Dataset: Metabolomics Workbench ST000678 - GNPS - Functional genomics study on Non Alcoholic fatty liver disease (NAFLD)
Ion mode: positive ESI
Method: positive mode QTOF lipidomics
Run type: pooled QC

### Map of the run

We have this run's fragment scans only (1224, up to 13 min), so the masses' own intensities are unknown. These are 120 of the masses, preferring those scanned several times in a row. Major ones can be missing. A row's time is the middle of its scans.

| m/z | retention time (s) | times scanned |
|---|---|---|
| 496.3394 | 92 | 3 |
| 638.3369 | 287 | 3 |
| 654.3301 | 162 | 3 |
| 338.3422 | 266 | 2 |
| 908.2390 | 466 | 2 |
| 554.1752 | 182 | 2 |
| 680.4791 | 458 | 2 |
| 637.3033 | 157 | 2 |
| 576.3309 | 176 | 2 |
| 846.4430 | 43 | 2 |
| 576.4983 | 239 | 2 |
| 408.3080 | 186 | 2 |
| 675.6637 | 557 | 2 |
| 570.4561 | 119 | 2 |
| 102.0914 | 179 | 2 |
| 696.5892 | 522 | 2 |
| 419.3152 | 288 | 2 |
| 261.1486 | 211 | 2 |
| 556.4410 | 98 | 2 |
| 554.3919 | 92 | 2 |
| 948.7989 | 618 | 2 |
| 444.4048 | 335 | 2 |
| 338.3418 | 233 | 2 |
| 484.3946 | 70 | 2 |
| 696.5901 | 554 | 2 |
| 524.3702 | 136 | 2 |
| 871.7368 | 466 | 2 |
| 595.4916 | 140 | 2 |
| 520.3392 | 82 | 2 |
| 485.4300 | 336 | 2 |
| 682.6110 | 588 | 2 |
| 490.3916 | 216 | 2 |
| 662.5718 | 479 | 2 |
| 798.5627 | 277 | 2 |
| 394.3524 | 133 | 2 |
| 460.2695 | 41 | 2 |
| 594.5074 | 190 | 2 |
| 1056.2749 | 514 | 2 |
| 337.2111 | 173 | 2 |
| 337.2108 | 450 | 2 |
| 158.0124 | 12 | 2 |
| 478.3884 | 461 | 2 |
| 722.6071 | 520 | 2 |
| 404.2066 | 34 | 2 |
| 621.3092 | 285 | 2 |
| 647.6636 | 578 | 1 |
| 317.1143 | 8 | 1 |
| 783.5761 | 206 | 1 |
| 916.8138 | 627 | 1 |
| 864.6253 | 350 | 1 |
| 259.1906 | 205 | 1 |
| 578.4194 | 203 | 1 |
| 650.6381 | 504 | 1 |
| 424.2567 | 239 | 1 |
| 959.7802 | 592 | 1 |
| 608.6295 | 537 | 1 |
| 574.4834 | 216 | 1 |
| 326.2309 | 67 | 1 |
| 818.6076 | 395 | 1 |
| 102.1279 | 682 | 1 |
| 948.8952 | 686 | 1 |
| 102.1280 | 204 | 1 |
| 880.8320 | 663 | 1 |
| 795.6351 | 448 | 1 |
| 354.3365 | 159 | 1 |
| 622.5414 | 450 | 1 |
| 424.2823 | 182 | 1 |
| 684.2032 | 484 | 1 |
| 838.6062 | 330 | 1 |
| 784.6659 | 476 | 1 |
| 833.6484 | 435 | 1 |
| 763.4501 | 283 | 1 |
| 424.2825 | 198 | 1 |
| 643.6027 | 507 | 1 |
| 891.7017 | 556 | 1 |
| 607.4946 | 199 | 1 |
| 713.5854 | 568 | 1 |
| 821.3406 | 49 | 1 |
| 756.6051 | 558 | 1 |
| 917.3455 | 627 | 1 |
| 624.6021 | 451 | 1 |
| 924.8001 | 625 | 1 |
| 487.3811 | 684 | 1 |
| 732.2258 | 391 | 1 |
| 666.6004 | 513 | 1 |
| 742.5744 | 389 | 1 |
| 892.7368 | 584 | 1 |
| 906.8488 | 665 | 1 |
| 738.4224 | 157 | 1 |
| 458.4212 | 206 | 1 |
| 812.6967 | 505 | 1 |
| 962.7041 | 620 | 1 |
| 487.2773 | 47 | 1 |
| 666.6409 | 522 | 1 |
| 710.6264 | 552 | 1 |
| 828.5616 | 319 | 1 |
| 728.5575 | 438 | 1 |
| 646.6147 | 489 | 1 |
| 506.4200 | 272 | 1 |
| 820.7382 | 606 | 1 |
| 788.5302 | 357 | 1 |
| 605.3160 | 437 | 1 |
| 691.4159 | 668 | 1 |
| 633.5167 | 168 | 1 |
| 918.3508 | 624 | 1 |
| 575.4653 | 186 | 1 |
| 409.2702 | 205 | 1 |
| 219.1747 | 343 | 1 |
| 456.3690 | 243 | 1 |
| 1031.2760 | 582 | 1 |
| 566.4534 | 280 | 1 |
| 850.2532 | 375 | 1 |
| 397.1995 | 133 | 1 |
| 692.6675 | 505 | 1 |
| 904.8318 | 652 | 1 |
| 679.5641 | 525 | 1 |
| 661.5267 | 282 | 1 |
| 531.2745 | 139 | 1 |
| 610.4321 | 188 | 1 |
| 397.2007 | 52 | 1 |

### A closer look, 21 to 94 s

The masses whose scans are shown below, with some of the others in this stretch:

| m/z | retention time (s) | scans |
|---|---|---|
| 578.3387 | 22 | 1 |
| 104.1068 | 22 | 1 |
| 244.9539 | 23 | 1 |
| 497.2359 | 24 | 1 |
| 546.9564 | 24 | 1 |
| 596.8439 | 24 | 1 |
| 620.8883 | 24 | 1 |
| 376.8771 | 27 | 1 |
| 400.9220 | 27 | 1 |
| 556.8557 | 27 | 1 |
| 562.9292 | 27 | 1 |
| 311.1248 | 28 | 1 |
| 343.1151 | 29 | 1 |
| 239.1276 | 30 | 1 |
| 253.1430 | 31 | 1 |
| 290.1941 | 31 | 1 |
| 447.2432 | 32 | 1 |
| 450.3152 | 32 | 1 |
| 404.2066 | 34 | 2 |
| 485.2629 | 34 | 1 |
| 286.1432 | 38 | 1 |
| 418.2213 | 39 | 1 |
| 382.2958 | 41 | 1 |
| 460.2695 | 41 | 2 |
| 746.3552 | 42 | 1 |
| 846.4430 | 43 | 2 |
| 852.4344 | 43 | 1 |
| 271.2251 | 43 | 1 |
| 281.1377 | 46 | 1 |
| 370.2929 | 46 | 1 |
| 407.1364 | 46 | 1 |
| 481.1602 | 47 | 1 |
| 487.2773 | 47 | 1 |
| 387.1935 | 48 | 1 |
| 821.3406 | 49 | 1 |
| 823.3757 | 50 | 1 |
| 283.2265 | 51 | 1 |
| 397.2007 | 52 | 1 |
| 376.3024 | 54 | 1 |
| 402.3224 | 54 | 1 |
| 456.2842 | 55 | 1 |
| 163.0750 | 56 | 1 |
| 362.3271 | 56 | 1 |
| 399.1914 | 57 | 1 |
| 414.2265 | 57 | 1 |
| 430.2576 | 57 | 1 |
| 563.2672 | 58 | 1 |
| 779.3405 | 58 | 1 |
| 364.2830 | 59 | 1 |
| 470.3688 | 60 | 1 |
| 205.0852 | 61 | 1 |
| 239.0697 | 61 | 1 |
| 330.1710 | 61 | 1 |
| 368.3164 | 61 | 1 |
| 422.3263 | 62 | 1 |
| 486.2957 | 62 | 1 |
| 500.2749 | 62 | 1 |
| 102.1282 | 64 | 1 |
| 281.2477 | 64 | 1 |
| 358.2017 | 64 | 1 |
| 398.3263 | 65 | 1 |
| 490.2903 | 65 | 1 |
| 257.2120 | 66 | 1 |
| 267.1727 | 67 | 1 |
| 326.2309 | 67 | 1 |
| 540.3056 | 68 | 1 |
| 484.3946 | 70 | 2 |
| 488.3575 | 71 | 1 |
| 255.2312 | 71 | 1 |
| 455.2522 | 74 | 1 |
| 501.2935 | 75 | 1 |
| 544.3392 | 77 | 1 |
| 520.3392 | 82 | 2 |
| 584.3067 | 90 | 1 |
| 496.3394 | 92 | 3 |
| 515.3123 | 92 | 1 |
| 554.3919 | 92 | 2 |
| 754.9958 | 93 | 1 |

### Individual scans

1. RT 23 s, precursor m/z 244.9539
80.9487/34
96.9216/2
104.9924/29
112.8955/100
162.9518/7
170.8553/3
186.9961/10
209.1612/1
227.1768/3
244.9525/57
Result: Likely inorganic or metal-containing ion.

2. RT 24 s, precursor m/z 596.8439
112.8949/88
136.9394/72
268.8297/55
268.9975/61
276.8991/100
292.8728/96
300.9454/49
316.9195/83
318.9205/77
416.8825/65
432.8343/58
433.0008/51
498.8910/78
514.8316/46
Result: Likely inorganic or metal-containing ion.

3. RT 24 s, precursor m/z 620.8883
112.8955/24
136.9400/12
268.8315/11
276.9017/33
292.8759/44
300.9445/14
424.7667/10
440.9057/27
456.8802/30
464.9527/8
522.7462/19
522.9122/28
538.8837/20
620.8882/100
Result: Likely inorganic or metal-containing ion.

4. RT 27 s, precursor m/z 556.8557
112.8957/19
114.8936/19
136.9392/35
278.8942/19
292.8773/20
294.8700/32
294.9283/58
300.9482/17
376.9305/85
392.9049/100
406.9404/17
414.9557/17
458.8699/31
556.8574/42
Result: Likely inorganic or metal-containing ion.

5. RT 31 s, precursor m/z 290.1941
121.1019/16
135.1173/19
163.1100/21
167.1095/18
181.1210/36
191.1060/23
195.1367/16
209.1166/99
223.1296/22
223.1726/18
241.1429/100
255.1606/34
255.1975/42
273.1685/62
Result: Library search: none. Candidate ion formulas, none certain: C14H28NO5+, score 0.63. Assuming C14H28NO5+: assigned product ions: 273.1685 C14H25O5+, 255.1606 C14H23O4+, 241.1429 C13H21O4+, 209.1166 C12H17O3+, 195.1367 C12H19O2+, 191.1060 C12H15O2+, 135.1173 C10H15+, 121.1019 C9H13+. Neutral losses: NH3 to 273.1685.

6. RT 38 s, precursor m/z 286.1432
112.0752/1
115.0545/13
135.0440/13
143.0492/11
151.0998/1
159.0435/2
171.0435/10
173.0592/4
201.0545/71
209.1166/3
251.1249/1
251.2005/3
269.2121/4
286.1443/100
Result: Piperine, C17H19NO3, [M+H]+, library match (level 2). SMILES O1COc2ccc(C=CC=CC(=O)N3CCCCC3)cc21. Class: Alkaloids and derivatives.
Fragment ions:
- m/z 286.1443 C17H20NO3+ (precursor)
- m/z 201.0545 C12H9O3+ (piece *C(=O)C=CC=Cc1ccc2c(c1)OCO2)
- m/z 173.0592 C11H9O2+ (piece *C=CC=Cc1ccc2c(c1)OCO2)
- m/z 171.0435 C11H7O2+
- m/z 159.0435 C10H7O2+
- m/z 143.0492 C10H7O+
- m/z 135.0440 C8H7O2+
- m/z 115.0545 C9H7+

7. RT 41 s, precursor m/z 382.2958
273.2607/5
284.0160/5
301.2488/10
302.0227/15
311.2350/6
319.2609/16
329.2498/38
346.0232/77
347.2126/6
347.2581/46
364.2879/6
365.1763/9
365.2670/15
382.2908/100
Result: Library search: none. Formula: undetermined. Neutral losses: H2O + NH3 to 347.2581.

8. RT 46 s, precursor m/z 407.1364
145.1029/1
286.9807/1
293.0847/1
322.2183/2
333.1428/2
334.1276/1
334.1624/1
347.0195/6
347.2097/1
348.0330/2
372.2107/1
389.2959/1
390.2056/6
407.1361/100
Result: Ion formula probably C21H24KN2O4+. Another ion of the same compound would help confirm this.

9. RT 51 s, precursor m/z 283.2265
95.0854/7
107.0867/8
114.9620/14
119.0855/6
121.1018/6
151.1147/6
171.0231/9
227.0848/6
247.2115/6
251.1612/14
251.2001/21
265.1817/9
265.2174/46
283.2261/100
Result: Composition C17H31O3+; not identified further.
Fragment ions:
- m/z 283.2261 C17H31O3+ (precursor)
- m/z 265.2174 C17H29O2+ (loss of H2O)
- m/z 251.2001 C16H27O2+ (loss of CH4O)
- m/z 121.1018 C9H13+
- m/z 119.0855 C9H11+
- m/z 95.0854 C7H11+

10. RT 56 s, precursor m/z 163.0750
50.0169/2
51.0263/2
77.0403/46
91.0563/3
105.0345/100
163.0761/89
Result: Ion formula probably C10H11O2+. The call may need more than this one scan.
Fragment ions:
- m/z 163.0761 C10H11O2+ (precursor)
- m/z 105.0345 C7H5O+ (loss of C3H6O)
Structure candidates for C10H10O2 [M+H]+, most likely first:
- Allyl benzoate, C=CCOC(=O)c1ccccc1 (23%)
- Benzoylacetone, CC(=O)CC(=O)c1ccccc1 (5%)
- cyclopropyl benzoate, O=C(OC1CC1)c1ccccc1 (3%)
- none of these (69%)

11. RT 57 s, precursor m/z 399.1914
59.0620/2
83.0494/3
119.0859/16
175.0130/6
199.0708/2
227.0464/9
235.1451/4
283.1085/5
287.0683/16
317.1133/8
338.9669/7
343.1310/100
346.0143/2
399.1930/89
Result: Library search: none. Candidate ion formulas, none certain: C22H27N2O5+, score 0.43. By mass alone: 119.0859 C9H11+.

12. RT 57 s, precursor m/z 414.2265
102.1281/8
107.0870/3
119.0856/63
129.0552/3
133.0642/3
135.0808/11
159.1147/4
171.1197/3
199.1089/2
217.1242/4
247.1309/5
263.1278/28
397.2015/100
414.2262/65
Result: Ion C24H32NO5+, likely [M+NH4]+ of C24H28O5; structure open.
Fragment ions:
- m/z 414.2262 C24H32NO5+ (precursor)
- m/z 397.2015 C24H29O5+ (loss of NH3)
- m/z 263.1278 C15H19O4+
- m/z 135.0808 C9H11O+
- m/z 119.0856 C9H11+

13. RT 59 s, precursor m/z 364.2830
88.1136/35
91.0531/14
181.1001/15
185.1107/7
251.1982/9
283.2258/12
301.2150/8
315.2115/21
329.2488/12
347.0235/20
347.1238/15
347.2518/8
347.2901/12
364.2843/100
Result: Ion formula probably C22H38NO3+.

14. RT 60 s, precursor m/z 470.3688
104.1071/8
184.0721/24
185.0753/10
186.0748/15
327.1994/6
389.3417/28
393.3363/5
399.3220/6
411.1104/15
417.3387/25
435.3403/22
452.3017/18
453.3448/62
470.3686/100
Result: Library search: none. Formula: undetermined. Neutral losses: NH3 to 453.3448. By mass alone: 104.1071 C5H14NO+.

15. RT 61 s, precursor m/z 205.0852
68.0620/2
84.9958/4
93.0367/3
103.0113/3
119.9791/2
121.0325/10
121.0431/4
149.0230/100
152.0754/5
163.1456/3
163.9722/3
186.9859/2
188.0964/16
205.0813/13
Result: Likely Monobutyl phthalate, CCCCOC(=O)c1ccccc1C(=O)O (C12H14O4, [M+H-H2O]+). Likely class: Benzene and substituted derivatives. This scan alone may not settle the call.
Fragment ions:
- m/z 149.0230 C8H5O3+ (piece *C(=O)c1ccccc1C(=O)O)
Structure candidates for C12H14O4 [M+H-H2O]+, most likely first:
- Monobutyl phthalate, CCCCOC(=O)c1ccccc1C(=O)O (74%)
- none of these (26%)

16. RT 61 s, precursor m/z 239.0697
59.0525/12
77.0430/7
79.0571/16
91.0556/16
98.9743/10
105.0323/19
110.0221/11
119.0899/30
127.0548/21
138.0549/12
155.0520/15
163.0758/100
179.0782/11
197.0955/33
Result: Ion formula probably C15H11O3+. The call may need more than this one scan.

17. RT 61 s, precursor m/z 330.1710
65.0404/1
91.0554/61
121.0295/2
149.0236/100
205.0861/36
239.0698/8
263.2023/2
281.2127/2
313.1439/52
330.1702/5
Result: [M+NH4]+ of C19H20O4: Benzyl butyl phthalate, CCCCOC(=O)c1ccccc1C(=O)OCc1ccccc1, or an isomer much like it. Likely class: Benzene and substituted derivatives.
Fragment ions:
- m/z 330.1702 C19H24NO4+ (precursor)
- m/z 313.1439 C19H21O4+ (loss of NH3)
- m/z 205.0861 C12H13O3+
- m/z 149.0236 C8H5O3+

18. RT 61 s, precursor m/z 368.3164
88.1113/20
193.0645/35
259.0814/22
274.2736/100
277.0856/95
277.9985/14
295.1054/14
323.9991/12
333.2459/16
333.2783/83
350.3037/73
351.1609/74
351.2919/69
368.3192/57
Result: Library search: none. Formula: undetermined. Neutral losses: H2O + NH3 to 333.2783. By mass alone: 88.1113 C5H14N+.

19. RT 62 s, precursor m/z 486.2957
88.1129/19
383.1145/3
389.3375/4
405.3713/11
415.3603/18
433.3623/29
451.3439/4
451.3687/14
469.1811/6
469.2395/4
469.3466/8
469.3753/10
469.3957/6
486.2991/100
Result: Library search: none. Formula: undetermined. By mass alone: 88.1129 C5H14N+.

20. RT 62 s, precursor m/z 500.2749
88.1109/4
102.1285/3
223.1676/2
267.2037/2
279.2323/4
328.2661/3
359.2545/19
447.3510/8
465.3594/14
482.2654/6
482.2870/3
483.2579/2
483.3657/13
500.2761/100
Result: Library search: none. Formula: undetermined. Neutral losses: H2O to 482.2654, C2H8NO4P to 359.2545. By mass alone: 102.1285 C6H16N+.

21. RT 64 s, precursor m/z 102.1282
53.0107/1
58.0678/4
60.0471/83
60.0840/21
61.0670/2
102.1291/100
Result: Ion formula probably C6H16N+.

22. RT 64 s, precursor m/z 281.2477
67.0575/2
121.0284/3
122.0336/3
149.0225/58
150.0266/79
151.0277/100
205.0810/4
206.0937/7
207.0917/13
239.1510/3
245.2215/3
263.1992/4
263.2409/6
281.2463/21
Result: Ion formula probably C18H33O2+. Another ion of the same compound would help confirm this. Some main peaks are unassigned, so the spectrum may be mixed.

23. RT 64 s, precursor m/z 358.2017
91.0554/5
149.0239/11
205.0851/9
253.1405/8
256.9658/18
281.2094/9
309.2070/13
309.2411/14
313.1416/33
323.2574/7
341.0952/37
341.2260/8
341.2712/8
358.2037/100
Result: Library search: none. Formula: undetermined.

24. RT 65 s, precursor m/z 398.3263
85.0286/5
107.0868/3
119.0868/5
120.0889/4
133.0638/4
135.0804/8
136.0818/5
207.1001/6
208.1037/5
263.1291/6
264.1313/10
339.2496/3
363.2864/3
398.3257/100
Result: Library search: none. Formula: undetermined. By mass alone: 85.0286 C4H5O2+.

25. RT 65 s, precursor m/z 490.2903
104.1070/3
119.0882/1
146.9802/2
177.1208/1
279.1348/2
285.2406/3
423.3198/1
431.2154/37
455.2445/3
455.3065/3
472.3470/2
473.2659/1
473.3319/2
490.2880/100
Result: Tentatively the lipid LPC 14:0 (C22H46NO7P, [M+Na]+).
Fragment ions:
- m/z 490.2880 C22H46NNaO7P+ (precursor)
- m/z 431.2154 C19H37NaO7P+ (loss of C3H9N)
- m/z 285.2406 C17H33O3+
- m/z 104.1070 C5H14NO+

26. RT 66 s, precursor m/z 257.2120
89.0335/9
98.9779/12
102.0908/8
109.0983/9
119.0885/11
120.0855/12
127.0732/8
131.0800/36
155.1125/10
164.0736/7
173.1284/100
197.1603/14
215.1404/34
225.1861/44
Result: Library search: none. Formula: undetermined. Neutral losses: CH4O to 225.1861.

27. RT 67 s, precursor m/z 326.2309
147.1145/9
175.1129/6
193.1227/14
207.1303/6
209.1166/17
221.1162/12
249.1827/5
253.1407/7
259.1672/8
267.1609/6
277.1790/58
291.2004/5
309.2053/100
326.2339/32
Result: Ion C18H32NO4+, likely [M+NH4]+ of C18H28O4; structure open. This scan alone may not settle the call.
Fragment ions:
- m/z 326.2339 C18H32NO4+ (precursor)
- m/z 309.2053 C18H29O4+ (loss of NH3)
- m/z 277.1790 C17H25O3+
- m/z 209.1166 C12H17O3+
- m/z 193.1227 C12H17O2+
- m/z 175.1129 C12H15O+

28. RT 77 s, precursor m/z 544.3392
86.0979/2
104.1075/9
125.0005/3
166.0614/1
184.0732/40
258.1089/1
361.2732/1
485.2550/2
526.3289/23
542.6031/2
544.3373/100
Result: Fragments are those of a lysophosphatidylcholine. Mass fits LPC 20:4, C28H50NO7P, as [M+H]+.
Fragment ions:
- m/z 544.3373 C28H51NO7P+ (precursor)
- m/z 526.3289 C28H49NO6P+ (loss of H2O)
- m/z 184.0732 C5H15NO4P+
- m/z 125.0005 C2H6O4P+
- m/z 104.1075 C5H14NO+

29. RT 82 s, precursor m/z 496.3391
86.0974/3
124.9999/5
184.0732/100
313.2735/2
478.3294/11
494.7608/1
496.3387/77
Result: Composition C24H51NO7P+; not identified further. Likely class: Glycerophospholipids.
Fragment ions:
- m/z 496.3387 C24H51NO7P+ (precursor)
- m/z 478.3294 C24H49NO6P+ (loss of H2O)
- m/z 184.0732 C5H15NO4P+
- m/z 124.9999 C2H6O4P+

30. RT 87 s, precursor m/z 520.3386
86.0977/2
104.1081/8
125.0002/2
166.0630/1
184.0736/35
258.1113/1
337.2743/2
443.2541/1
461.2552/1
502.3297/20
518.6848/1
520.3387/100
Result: Level 3: LPC 18:2 | C26H50NO7P | [M+H]+.
Fragment ions:
- m/z 520.3387 C26H51NO7P+ (precursor)
- m/z 502.3297 C26H49NO6P+ (loss of H2O)
- m/z 337.2743 C21H37O3+
- m/z 184.0736 C5H15NO4P+
- m/z 125.0002 C2H6O4P+

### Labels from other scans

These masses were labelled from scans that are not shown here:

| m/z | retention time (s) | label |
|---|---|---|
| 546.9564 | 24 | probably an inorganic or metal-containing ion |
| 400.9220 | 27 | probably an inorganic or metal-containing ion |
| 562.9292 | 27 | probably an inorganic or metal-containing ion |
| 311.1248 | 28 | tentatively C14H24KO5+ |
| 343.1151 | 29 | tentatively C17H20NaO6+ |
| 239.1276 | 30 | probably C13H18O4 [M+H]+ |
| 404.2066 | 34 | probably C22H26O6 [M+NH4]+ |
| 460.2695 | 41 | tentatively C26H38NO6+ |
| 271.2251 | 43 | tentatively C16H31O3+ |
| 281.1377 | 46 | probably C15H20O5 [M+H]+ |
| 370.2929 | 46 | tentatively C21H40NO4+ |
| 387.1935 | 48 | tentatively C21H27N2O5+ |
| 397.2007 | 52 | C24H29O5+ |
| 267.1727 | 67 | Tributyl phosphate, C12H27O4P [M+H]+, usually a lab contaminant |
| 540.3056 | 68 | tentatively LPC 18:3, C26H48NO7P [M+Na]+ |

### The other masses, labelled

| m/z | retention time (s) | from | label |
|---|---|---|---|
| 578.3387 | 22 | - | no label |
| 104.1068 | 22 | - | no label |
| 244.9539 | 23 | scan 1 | probably an inorganic or metal-containing ion |
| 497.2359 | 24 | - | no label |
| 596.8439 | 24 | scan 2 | probably an inorganic or metal-containing ion |
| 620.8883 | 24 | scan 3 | probably an inorganic or metal-containing ion |
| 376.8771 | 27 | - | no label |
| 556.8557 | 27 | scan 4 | probably an inorganic or metal-containing ion |
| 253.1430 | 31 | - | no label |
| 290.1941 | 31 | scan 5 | no label |
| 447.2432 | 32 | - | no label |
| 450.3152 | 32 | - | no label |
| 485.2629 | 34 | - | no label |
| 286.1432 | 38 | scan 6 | putatively Piperine, C17H19NO3 [M+H]+ |
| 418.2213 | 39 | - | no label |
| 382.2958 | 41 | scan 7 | no label |
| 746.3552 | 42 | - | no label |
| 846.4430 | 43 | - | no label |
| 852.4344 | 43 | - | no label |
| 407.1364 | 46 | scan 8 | tentatively C21H24KN2O4+ |
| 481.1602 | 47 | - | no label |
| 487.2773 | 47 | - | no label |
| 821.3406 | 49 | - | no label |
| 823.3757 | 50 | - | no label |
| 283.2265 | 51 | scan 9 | C17H31O3+ |
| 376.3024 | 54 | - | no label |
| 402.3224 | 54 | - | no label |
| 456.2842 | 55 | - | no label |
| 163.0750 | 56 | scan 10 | tentatively C10H11O2+ |
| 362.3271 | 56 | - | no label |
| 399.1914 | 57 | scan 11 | no label |
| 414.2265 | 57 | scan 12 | probably C24H28O5 [M+NH4]+ |
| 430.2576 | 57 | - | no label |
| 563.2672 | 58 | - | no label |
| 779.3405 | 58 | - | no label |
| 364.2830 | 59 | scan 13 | tentatively C22H38NO3+ |
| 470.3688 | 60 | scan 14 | no label |
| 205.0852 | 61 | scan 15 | likely Monobutyl phthalate, C12H14O4 [M+H-H2O]+, usually a lab contaminant |
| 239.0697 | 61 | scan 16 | tentatively C15H11O3+ |
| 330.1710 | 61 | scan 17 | Benzyl butyl phthalate or an isomer, C19H20O4 [M+NH4]+, usually a lab contaminant |
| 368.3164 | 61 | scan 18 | no label |
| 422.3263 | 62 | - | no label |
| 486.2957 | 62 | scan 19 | no label |
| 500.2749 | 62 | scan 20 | no label |
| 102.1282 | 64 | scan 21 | tentatively C6H16N+ |
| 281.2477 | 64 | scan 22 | tentatively C18H33O2+ (the spectrum may be mixed) |
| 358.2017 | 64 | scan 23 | no label |
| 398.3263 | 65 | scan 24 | no label |
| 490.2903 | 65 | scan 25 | tentatively LPC 14:0, C22H46NO7P [M+Na]+ |
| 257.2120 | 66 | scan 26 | no label |
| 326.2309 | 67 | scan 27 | probably C18H28O4 [M+NH4]+ |
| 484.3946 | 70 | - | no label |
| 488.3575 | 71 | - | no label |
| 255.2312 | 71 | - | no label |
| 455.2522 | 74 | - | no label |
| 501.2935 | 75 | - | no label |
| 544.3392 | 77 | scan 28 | LPC 20:4, C28H50NO7P [M+H]+ |
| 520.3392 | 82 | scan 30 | LPC 18:2, C26H50NO7P [M+H]+ |
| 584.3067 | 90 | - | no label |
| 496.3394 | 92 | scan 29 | C24H51NO7P+ |
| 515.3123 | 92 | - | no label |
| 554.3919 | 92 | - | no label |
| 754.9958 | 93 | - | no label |